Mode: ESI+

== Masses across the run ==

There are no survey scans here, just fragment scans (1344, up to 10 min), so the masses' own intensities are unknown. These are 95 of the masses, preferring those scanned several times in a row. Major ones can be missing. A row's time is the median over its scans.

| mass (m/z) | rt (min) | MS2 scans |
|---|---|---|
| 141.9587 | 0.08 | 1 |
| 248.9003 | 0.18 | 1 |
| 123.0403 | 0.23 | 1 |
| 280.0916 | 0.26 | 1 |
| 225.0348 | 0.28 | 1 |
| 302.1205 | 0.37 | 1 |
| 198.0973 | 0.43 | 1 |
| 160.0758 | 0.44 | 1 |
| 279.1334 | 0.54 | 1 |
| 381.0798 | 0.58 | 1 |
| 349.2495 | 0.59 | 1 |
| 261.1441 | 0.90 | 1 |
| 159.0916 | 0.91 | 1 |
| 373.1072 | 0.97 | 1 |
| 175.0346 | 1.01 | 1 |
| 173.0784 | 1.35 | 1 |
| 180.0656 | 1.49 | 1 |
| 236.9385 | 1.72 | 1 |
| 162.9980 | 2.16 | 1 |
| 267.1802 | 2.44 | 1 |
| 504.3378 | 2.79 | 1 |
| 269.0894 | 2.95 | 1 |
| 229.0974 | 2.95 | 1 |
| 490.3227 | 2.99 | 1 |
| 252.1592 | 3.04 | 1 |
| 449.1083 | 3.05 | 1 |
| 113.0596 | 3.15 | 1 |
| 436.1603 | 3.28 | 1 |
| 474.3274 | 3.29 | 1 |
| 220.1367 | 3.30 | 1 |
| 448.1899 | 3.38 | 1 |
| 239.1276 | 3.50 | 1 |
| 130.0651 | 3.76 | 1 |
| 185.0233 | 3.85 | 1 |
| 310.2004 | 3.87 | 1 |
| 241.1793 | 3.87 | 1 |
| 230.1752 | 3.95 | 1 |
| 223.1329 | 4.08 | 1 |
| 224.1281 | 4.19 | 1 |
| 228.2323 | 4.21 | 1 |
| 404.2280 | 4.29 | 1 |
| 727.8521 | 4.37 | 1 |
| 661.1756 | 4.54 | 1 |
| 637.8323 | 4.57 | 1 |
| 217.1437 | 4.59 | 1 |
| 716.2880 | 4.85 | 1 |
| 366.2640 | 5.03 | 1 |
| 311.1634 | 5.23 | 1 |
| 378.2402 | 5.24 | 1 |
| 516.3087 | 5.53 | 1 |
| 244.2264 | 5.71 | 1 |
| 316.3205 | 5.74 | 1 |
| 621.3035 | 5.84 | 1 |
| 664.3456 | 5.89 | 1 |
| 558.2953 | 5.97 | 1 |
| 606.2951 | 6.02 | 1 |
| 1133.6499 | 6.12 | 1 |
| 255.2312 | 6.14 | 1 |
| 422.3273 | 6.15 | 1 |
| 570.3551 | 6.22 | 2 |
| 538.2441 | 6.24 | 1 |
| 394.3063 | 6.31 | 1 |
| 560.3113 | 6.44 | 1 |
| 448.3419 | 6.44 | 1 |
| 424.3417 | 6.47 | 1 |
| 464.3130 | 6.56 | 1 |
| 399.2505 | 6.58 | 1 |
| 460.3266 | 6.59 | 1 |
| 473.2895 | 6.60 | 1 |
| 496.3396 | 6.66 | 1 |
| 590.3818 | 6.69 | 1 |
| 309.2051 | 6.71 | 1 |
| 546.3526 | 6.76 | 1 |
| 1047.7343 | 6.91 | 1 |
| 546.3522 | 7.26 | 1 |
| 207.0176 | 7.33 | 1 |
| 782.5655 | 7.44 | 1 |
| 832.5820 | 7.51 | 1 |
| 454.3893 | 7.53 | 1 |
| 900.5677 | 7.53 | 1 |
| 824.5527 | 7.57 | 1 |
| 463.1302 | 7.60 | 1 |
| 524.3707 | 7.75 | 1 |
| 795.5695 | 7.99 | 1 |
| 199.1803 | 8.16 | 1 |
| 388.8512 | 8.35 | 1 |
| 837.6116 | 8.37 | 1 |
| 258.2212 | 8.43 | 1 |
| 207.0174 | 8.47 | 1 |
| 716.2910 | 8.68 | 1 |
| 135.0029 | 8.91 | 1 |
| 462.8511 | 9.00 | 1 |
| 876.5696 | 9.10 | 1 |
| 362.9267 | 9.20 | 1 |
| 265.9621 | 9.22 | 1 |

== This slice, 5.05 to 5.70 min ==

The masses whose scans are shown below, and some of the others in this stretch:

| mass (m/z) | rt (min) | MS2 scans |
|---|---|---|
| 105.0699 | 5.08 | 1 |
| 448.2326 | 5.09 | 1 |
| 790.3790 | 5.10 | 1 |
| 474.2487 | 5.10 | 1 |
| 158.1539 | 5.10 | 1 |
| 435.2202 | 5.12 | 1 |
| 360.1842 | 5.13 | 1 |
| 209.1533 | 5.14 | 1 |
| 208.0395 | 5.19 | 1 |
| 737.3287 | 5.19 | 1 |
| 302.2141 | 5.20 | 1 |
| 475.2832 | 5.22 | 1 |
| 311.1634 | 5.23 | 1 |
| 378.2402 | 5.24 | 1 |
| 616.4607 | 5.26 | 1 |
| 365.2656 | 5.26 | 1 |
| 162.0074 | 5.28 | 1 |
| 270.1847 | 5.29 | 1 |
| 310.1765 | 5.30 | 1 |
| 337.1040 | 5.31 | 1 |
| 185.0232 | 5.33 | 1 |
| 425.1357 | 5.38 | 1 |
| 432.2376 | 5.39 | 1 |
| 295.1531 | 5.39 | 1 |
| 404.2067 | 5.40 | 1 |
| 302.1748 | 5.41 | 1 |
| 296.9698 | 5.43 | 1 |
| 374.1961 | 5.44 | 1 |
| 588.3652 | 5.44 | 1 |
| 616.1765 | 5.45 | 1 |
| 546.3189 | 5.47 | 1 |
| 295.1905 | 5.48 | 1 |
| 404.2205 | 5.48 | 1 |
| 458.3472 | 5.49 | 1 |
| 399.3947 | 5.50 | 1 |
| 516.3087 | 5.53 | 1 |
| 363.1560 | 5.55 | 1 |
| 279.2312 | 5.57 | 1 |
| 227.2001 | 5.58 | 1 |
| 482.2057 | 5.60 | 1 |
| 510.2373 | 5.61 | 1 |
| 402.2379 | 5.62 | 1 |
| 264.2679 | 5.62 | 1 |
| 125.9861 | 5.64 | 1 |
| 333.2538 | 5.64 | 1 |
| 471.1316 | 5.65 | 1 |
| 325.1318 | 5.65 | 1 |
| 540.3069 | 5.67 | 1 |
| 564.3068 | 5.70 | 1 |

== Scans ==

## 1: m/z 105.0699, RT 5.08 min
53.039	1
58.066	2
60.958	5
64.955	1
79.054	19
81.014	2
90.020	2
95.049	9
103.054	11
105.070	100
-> Composition C8H9+; not identified further. A better scan would help confirm this.

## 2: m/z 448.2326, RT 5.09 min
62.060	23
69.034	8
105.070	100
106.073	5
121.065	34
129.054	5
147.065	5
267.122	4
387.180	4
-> Formula candidates: C24H34NO7+, score 0.87. Under C24H34NO7+: assigned product ions: 121.065 C8H9O+, 105.070 C8H9+, 69.034 C4H5O+.

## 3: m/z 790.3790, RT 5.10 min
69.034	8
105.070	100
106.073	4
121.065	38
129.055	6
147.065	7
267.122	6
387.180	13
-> Ion formula probably C44H56NO12+. This ion alone may not settle the call. Confidence 0.65.

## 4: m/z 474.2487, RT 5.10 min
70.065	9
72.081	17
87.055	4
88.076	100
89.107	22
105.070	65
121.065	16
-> By mass alone: 121.065 C8H9O+, 105.070 C8H9+, 89.107 C4H13N2+, 88.076 C4H10NO+, 72.081 C4H10N+.

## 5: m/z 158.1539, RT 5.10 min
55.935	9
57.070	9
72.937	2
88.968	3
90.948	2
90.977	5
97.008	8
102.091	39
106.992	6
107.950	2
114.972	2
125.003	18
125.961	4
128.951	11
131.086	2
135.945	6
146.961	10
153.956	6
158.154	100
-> Precursor loses C4H8 to 102.091. Ion C9H20NO+, likely [M+H]+ of C9H19NO; structure open.

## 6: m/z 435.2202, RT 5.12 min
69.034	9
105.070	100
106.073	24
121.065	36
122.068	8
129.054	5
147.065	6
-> By mass alone: 147.065 C6H11O4+, 121.065 C8H9O+, 105.070 C8H9+, 69.034 C4H5O+.

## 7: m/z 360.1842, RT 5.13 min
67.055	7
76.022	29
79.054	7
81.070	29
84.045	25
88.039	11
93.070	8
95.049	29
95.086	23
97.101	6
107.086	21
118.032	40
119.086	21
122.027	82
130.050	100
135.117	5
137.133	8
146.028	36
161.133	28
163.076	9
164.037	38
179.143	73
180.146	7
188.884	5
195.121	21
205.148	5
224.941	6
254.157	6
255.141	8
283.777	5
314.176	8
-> Ion C17H30NO5S+, likely [M+H]+ of C17H29NO5S; structure open. Confidence 0.81. Likely class: Carboxylic acids and derivatives.
Chance of each structure for C17H29NO5S [M+H]+: CCCCCCCC=CC(CC(=O)O)SCC(NC(C)=O)C(=O)O (in silico): 0.10; CCCCCCCCC1OC(=O)CC1SCC(NC(C)=O)C(=O)O (in silico): 0.03; other: 0.87

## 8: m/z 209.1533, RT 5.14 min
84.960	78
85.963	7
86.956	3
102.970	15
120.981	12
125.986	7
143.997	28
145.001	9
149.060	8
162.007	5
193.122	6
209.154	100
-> Ion formula probably C13H21O2+. The call may need more than this one scan. Much of the strong signal is not assigned to this ion.

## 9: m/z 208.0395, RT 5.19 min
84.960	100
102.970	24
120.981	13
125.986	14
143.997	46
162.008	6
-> Probably not a sample metabolite as such: calcium adduct ion, CaC7H10N3O2+. Confidence 0.80.

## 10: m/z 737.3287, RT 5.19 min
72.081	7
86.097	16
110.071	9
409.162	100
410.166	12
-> By mass alone: 110.071 C5H8N3+, 86.097 C5H12N+, 72.081 C4H10N+. Often a marker: 86.097 (leucine or isoleucine immonium); isomers are possible.

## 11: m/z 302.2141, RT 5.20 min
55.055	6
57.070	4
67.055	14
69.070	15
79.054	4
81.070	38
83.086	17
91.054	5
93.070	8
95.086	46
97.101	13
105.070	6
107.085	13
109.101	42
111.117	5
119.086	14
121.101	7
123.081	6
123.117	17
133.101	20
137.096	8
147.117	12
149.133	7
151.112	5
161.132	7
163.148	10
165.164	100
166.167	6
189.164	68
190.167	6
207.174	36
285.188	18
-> Precursor loses NH3 to 285.188. Ion formula probably C16H32NO2S+. Confidence 0.81.

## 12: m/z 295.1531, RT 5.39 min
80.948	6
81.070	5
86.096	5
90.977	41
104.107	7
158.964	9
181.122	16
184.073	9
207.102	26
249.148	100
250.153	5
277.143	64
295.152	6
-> Precursor loses H2O to 277.143, CH2O2 to 249.148. Fragments: 277.143 C16H21O4+, 249.148 C15H21O3+, 207.102 C12H15O3+, 181.122 C11H17O2+, 81.070 C6H9+. Ion formula probably C16H23O5+. Confidence 0.67.

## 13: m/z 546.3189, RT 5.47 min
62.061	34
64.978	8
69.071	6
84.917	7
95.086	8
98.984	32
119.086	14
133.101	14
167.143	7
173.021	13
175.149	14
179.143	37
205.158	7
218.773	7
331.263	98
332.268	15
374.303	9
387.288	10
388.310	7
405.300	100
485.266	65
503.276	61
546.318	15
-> Precursor loses C2H8NO4P to 405.300. Ion C27H49NO8P+, likely [M+H]+ of C27H48NO8P; structure open. Confidence 0.88. Likely class: Glycerophospholipids.
Chance of each structure for C27H48NO8P [M+H]+: CCCCCc1oc(C=CCCCCCCCCC(=O)OCC(O)COP(=O)(O)OCCN)c(C)c1C (in silico): 0.09; CCCCCc1oc(C=CCCCCCCCCC(=O)OC(CO)COP(=O)(O)OCCN)c(C)c1C (in silico): 0.03; other: 0.88

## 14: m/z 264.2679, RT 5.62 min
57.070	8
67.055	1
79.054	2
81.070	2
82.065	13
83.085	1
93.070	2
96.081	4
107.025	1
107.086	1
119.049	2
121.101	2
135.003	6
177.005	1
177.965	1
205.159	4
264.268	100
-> Ion formula probably C18H34N+. Confidence 0.76.

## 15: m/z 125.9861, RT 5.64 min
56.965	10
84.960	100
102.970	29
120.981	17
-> Probably not a sample metabolite as such: calcium adduct ion, CaC3H4NO2+. Confidence 0.65.

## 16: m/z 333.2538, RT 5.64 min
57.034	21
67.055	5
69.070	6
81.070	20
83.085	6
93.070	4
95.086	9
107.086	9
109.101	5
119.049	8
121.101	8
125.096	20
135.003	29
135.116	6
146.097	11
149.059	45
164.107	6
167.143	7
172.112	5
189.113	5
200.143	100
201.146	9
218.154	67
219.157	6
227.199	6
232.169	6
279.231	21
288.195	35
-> Precursor loses C2H7N to 288.195. Ion formula probably C20H33N2O2+. Confidence 0.52.

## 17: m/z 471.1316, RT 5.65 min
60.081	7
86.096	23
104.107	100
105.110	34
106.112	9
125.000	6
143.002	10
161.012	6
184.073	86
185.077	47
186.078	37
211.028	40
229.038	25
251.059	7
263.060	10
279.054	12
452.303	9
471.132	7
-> By mass alone: 104.107 C5H14NO+, 86.096 C5H12N+, 60.081 C3H10N+. Often a marker: 104.107 (choline); isomers are possible.

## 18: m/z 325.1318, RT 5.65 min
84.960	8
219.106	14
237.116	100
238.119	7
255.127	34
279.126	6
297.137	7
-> Probably not a sample metabolite as such: calcium adduct ion, CaC15H25O5+. Confidence 0.61.

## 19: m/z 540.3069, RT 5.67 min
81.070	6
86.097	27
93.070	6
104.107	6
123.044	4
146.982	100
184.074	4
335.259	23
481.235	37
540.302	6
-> Precursor loses C3H9N to 481.235. Tentatively the lipid LPC 18:3 (C26H48NO7P, [M+Na]+). Confidence 0.64.

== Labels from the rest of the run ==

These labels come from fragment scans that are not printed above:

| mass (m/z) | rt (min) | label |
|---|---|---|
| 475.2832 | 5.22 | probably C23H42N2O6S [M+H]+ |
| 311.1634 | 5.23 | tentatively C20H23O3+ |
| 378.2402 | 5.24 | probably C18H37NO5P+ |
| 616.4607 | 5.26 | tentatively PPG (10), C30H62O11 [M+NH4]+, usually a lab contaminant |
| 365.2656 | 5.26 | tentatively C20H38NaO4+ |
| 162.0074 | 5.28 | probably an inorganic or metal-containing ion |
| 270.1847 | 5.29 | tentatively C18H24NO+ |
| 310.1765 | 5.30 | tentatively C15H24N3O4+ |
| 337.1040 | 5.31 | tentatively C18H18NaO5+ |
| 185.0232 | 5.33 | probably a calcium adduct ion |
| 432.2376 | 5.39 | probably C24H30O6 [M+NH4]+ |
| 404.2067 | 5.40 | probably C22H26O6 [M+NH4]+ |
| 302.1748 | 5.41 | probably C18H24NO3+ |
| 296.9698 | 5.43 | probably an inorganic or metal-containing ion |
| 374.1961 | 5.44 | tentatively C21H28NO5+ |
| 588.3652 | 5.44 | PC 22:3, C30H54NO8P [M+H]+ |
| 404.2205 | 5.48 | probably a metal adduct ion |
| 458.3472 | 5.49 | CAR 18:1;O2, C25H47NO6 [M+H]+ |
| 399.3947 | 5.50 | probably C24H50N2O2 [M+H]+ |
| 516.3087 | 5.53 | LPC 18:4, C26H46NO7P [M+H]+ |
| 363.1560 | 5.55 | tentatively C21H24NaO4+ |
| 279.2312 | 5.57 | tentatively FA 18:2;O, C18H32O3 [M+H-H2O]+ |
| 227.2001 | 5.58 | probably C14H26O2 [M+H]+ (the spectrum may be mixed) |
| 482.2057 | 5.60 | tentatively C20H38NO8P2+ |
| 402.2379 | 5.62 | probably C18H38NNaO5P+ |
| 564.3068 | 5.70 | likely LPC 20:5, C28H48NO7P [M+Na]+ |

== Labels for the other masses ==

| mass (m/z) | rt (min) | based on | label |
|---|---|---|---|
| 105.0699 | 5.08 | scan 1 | probably C8H9+ |
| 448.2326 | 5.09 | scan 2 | no label |
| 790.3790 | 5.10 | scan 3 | tentatively C44H56NO12+ |
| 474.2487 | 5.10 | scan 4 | no label |
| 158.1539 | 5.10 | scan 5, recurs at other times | probably C9H19NO [M+H]+ (perhaps background, or a peak's tail) |
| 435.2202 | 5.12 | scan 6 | no label |
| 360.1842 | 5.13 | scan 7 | probably C17H29NO5S [M+H]+ |
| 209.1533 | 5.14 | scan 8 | tentatively C13H21O2+ (the spectrum may be mixed) |
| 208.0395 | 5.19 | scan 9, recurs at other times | probably a calcium adduct ion (perhaps background, or a peak's tail) |
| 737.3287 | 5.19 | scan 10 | no label |
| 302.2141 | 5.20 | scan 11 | tentatively C16H32NO2S+ |
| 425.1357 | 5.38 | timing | probably [M+K]+ of the molecule that gives 404.2067 (C22H26O6) |
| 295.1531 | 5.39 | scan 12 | tentatively C16H23O5+ |
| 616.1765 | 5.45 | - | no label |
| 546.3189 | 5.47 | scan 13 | probably C27H48NO8P [M+H]+ |
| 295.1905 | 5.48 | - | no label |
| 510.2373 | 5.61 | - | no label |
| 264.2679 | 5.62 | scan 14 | tentatively C18H34N+ |
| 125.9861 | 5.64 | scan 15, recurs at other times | probably a calcium adduct ion (perhaps background, or a peak's tail) |
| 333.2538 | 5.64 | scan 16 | tentatively C20H33N2O2+ |
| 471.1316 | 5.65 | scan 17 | no label |
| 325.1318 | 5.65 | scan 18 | probably a calcium adduct ion |
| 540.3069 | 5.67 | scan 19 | tentatively LPC 18:3, C26H48NO7P [M+Na]+ |

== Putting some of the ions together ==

- At 5.40 min, 2 masses probably come from one molecule, C22H26O6: 404.2067 [M+NH4]+ and 425.1357 [M+K]+.